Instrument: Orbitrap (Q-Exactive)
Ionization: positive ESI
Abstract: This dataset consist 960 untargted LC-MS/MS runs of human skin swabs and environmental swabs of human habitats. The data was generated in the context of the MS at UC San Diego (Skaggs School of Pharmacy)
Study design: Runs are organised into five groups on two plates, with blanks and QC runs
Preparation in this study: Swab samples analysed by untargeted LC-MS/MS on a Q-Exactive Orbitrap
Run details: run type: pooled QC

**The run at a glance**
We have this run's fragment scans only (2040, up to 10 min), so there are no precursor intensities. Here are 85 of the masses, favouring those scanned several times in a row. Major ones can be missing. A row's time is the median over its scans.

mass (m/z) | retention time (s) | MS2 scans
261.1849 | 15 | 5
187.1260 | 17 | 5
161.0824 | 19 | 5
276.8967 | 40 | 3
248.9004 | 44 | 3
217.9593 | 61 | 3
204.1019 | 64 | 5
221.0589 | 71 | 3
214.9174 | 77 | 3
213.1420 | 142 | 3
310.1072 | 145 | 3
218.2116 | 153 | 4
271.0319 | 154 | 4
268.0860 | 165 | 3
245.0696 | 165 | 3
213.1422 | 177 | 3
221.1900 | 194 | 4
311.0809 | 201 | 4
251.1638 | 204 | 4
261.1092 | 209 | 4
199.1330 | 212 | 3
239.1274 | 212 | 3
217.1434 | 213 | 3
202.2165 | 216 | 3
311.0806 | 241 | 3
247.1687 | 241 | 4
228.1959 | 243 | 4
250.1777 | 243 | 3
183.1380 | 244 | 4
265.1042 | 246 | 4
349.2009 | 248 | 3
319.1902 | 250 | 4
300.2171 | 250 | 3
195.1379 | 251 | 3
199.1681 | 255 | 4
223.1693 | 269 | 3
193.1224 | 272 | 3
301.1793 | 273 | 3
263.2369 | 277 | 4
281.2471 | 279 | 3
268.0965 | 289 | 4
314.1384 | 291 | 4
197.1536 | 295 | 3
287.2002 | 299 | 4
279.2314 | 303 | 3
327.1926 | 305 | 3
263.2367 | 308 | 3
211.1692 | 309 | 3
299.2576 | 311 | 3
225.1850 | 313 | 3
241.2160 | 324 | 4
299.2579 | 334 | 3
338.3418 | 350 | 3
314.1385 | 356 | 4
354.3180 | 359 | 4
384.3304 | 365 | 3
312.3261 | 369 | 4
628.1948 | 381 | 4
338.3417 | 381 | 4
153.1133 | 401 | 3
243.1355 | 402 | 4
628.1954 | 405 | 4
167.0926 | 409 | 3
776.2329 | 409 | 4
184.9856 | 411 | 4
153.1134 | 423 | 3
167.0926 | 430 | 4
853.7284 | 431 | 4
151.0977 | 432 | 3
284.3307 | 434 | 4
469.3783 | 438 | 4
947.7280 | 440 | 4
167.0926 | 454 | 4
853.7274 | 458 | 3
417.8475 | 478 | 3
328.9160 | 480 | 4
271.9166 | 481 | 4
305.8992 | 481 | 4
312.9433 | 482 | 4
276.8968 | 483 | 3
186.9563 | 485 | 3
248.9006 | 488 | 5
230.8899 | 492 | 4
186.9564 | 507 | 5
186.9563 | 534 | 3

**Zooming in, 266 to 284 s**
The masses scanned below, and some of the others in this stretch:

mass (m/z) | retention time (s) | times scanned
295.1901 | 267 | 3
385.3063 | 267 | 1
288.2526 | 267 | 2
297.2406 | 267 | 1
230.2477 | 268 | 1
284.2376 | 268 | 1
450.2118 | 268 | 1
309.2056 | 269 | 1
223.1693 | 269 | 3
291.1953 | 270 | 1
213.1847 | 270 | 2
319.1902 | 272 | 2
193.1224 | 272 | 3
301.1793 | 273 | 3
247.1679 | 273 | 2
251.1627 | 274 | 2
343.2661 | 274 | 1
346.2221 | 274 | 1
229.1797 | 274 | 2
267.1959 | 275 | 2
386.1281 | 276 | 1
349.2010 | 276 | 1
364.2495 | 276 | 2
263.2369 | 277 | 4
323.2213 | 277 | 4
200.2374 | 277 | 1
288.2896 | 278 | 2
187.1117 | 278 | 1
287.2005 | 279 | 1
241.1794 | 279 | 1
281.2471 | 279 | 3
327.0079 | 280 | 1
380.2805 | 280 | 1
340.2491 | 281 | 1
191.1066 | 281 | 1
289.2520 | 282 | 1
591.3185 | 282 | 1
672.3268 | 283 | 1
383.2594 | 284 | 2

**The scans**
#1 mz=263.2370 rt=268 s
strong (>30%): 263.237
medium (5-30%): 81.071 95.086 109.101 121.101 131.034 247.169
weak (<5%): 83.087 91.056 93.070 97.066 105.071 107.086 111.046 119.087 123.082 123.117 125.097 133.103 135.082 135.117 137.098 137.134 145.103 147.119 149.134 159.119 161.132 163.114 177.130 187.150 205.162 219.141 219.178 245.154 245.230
Ion formula C18H31O+; adduct and structure open.

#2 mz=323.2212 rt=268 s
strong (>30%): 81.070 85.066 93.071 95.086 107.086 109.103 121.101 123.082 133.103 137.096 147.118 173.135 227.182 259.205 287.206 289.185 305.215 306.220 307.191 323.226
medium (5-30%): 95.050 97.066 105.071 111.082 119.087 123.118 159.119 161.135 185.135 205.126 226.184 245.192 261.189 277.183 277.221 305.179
Mass differences fit CH2O2 + H2O to 259.205. Small ions: 107.086 C8H11+, 95.086 C7H11+, 81.070 C6H9+. No confident formula. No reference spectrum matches.

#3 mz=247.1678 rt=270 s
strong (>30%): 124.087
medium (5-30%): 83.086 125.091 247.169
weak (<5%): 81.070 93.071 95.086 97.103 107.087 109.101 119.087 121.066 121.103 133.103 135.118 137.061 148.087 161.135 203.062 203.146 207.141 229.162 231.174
The ion at 124.087 would be the monomer if this is a proton-bound dimer. Small ions: 124.087 C6H10N3+, 83.086 C6H11+. No confident formula. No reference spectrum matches.

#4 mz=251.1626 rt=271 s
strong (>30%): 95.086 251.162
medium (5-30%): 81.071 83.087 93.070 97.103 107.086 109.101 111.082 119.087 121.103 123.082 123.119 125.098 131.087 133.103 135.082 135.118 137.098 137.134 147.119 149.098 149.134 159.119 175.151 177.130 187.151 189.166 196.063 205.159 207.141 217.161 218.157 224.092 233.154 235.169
Ion formula C13H24NaO3+; adduct and structure open. This ion alone may not settle the call.

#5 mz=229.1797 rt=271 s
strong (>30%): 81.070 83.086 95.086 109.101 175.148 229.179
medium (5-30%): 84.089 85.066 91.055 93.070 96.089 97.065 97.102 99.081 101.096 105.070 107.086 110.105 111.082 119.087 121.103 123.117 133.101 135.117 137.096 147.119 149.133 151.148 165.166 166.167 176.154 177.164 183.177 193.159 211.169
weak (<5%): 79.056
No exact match. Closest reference: Brassylic acid, O=C(O)CCCCCCCCCCCC(=O)O ([M+H-H2O]+ 227.1642), shifted by +2.0157 (+H2). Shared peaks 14, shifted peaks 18. Ion formula C13H25O3+. Reads as two more hydrogens (a reduced form). Treat the relationship as a lead only.
Fragment ions: 81.070: C6H9+ (loss of C7H16O3) | 83.086: C6H11+ (loss of C7H14O3) | 91.055: C7H7+ | 93.070: C7H9+ | 95.086: C7H11+ (loss of C6H14O3) | 97.065: C6H9O+ (loss of C7H16O2) | 97.102: C7H13+ (loss of C6H12O3) | 99.081: C6H11O+ (loss of C7H14O2) | 101.096: C6H13O+ (loss of C7H12O2) | 105.070: C8H9+ | 107.086: C8H11+ | 109.101: C8H13+ (loss of C5H12O3) | 123.117: C9H15+ (loss of C4H10O3) | 133.101: C10H13+ | 135.117: C10H15+ | 149.133: C11H17+ | 151.148: C11H19+ (loss of C2H6O3) | 175.148: C13H19+ (loss of 3 H2O) | 193.159: C13H21O+ (loss of 2 H2O) | 211.169: C13H23O2+ (loss of H2O) | 229.179: C13H25O3+ (precursor)

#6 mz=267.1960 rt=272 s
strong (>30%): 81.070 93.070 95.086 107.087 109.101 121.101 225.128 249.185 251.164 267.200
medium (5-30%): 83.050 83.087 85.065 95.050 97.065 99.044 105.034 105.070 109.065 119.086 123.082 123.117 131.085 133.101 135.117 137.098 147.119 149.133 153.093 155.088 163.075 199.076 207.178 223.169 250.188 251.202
Ion formula C16H27O3+; adduct and structure open.
Fragment ions: 81.070: C6H9+ (loss of C10H18O3) | 85.065: C5H9O+ (loss of C11H18O2) | 93.070: C7H9+ (loss of C9H18O3) | 95.050: C6H7O+ (loss of C10H20O2) | 95.086: C7H11+ (loss of C9H16O3) | 97.065: C6H9O+ (loss of C10H18O2) | 99.044: C5H7O2+ (loss of C11H20O) | 105.034: C7H5O+ | 105.070: C8H9+ (loss of C8H18O3) | 109.065: C7H9O+ (loss of C9H18O2) | 109.101: C8H13+ (loss of C8H14O3) | 119.086: C9H11+ (loss of C7H16O3) | 123.117: C9H15+ (loss of C7H12O3) | 131.085: C10H11+ | 133.101: C10H13+ (loss of C6H14O3) | 135.117: C10H15+ (loss of C6H12O3) | 149.133: C11H17+ (loss of C5H10O3) | 249.185: C16H25O2+ (loss of H2O) | 251.164: C15H23O3+ (loss of CH4)

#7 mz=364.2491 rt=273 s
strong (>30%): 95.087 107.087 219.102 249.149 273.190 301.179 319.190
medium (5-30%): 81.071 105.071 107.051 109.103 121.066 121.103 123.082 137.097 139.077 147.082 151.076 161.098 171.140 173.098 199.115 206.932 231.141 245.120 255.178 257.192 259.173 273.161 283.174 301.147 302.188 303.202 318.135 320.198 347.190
Tentative composition C21H34NO4+.

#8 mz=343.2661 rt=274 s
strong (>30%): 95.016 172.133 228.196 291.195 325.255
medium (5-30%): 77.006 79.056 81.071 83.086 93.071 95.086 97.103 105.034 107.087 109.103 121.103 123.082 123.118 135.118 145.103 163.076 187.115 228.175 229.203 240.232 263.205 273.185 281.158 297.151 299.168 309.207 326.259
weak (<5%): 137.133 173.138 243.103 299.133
Small ions: 95.086 C7H11+, 83.086 C6H11+, 81.071 C6H9+. No confident formula. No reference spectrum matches.

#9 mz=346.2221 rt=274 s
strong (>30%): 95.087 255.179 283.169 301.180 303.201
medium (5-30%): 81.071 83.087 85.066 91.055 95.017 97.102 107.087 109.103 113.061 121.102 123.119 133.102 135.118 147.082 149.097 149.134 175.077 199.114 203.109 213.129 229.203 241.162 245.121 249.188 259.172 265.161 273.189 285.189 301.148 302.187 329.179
Tentative composition C17H32NO6+. This ion alone may not settle the call.

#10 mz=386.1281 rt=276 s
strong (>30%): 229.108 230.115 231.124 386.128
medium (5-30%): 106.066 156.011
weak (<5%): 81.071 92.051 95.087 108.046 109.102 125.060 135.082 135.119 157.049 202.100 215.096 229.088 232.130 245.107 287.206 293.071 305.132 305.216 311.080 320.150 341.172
Ion C18H20N5O3S+, likely [M+H]+ of C18H19N5O3S; structure open.
Fragment ions: 106.066: C7H8N+ | 156.011: C6H6NO2S+ | 215.096: C8H15N4OS+ (loss of C10H5NO2) | 229.108: C12H13N4O+ (loss of C6H7NO2S) | 231.124: C12H15N4O+ (loss of C6H5NO2S) | 293.071: C12H13N4O3S+ (loss of C6H7N) | 320.150: C18H18N5O+ (loss of H2O2S) | 386.128: C18H20N5O3S+ (precursor)
Structure candidates for C18H19N5O3S [M+H]+, most likely first: Nc1ccc(S(=O)(=O)Nc2nc3ccccc3nc2N2CCOCC2)cc1 0.11 | something else 0.89

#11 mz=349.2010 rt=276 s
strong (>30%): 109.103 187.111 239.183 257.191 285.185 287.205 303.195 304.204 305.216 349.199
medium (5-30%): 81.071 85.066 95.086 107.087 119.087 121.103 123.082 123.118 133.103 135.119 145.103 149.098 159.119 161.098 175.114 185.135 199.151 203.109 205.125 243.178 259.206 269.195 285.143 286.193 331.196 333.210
Mass differences fit CH2O2 + H2O to 285.185. Small ions: 95.086 C7H11+. No confident formula. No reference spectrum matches.

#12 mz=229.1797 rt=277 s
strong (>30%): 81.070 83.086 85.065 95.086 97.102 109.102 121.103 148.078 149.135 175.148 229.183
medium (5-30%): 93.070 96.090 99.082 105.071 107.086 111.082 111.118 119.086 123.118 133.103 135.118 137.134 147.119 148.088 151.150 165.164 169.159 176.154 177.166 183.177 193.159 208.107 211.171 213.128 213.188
Level 3: related to the [M+H-H2O]+ ion of Brassylic acid, O=C(O)CCCCCCCCCCCC(=O)O, with +H2 (+2.0157 Da). 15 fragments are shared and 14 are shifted. That gives C13H25O3+. The link is tentative.
Fragment ions: 81.070: C6H9+ (loss of C7H16O3) | 83.086: C6H11+ (loss of C7H14O3) | 85.065: C5H9O+ (loss of C8H16O2) | 93.070: C7H9+ | 95.086: C7H11+ (loss of C6H14O3) | 97.102: C7H13+ (loss of C6H12O3) | 107.086: C8H11+ | 109.102: C8H13+ (loss of C5H12O3) | 119.086: C9H11+ | 165.164: C12H21+ (loss of CH2O2 + H2O) | 175.148: C13H19+ (loss of 3 H2O) | 193.159: C13H21O+ (loss of 2 H2O)

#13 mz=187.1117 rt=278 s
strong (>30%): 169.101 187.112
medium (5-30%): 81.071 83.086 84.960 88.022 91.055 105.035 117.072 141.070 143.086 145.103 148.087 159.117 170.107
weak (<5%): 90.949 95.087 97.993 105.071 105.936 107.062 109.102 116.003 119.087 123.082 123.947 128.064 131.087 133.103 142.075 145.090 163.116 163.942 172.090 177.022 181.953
Ion formula C13H15O+; adduct and structure open. A better scan would help confirm this.
Fragment ions: 81.071: C6H9+ (loss of C7H6O) | 83.086: C6H11+ (loss of C7H4O) | 91.055: C7H7+ (loss of C6H8O) | 123.082: C8H11O+ (loss of C5H4) | 141.070: C11H9+ (loss of C2H6O) | 143.086: C11H11+ (loss of C2H4O) | 159.117: C12H15+ (loss of CO) | 169.101: C13H13+ (loss of H2O) | 187.112: C13H15O+ (precursor)

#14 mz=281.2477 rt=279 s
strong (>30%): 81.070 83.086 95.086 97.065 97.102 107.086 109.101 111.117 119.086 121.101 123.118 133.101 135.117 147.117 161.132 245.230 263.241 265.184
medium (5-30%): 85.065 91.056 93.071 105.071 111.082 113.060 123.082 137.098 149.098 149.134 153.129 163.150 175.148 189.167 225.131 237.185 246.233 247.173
Ion formula C18H33O2+; adduct and structure open.
Fragment ions: 81.070: C6H9+ | 83.086: C6H11+ (loss of C12H22O2) | 85.065: C5H9O+ (loss of C13H24O) | 95.086: C7H11+ (loss of C11H22O2) | 97.065: C6H9O+ (loss of C12H24O) | 97.102: C7H13+ (loss of C11H20O2) | 107.086: C8H11+ (loss of C10H22O2) | 109.101: C8H13+ (loss of C10H20O2) | 111.117: C8H15+ (loss of C10H18O2) | 113.060: C6H9O2+ (loss of C12H24) | 119.086: C9H11+ | 133.101: C10H13+ | 135.117: C10H15+ (loss of C8H18O2) | 147.117: C11H15+ | 237.185: C15H25O2+ (loss of C3H8)

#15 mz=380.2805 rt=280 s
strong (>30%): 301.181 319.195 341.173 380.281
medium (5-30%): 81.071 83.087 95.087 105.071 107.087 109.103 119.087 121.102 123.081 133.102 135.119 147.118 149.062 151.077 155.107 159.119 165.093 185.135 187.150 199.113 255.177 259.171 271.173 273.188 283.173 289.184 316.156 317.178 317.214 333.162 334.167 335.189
Small ions: 155.107 C9H15O2+, 147.118 C11H15+, 133.102 C10H13+, 123.081 C8H11O+. No confident formula. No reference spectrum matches.

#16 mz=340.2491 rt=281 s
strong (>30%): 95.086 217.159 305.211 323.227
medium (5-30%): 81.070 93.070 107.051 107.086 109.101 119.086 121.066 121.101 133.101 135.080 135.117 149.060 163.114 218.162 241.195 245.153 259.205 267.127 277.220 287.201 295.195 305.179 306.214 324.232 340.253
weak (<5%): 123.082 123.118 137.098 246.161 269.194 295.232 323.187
Ion formula C19H34NO4+; adduct and structure open.
Fragment ions: 81.070: C6H9+ | 93.070: C7H9+ | 95.086: C7H11+ | 107.086: C8H11+ | 109.101: C8H13+ | 119.086: C9H11+ | 133.101: C10H13+ | 135.080: C9H11O+ | 135.117: C10H15+ | 149.060: C9H9O2+ | 241.195: C18H25+ | 245.153: C16H21O2+ | 259.205: C18H27O+ | 287.201: C19H27O2+ (loss of 2 H2O + NH3) | 305.211: C19H29O3+ (loss of H2O + NH3)

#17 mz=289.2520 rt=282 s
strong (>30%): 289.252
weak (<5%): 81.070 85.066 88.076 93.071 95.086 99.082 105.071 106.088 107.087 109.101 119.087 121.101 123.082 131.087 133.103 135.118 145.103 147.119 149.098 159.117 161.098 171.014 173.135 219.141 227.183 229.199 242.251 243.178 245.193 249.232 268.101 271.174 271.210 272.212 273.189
Ion formula C20H33O+; adduct and structure open.

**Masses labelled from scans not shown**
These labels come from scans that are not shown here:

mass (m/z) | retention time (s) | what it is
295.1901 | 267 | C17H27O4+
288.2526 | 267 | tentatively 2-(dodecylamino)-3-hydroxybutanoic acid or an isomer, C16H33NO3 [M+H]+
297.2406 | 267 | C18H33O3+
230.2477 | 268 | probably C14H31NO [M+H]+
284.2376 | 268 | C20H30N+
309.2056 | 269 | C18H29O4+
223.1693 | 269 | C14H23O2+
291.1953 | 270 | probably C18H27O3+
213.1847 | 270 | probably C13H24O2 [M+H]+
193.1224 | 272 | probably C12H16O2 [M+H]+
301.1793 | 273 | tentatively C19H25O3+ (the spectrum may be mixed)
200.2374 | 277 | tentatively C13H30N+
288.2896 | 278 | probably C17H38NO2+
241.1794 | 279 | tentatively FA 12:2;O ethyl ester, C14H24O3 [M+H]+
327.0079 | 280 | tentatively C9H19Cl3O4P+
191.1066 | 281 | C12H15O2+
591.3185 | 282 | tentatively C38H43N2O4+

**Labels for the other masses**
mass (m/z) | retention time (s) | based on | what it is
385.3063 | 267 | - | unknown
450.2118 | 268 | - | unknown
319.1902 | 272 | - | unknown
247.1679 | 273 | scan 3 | unknown
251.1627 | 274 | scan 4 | probably C13H24NaO3+
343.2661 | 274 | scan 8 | unknown
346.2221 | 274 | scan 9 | tentatively C17H32NO6+
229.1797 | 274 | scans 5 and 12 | C13H25O3+
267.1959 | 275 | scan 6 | C16H27O3+
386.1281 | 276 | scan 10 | probably C18H19N5O3S [M+H]+
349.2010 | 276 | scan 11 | unknown
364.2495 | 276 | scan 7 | tentatively C21H34NO4+
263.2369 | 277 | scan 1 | probably C18H31O+
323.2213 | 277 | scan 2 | unknown
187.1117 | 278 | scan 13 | probably C13H15O+
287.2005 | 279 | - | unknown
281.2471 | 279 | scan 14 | C18H33O2+
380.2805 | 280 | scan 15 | unknown
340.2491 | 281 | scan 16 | C19H34NO4+
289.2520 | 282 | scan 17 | probably C20H33O+
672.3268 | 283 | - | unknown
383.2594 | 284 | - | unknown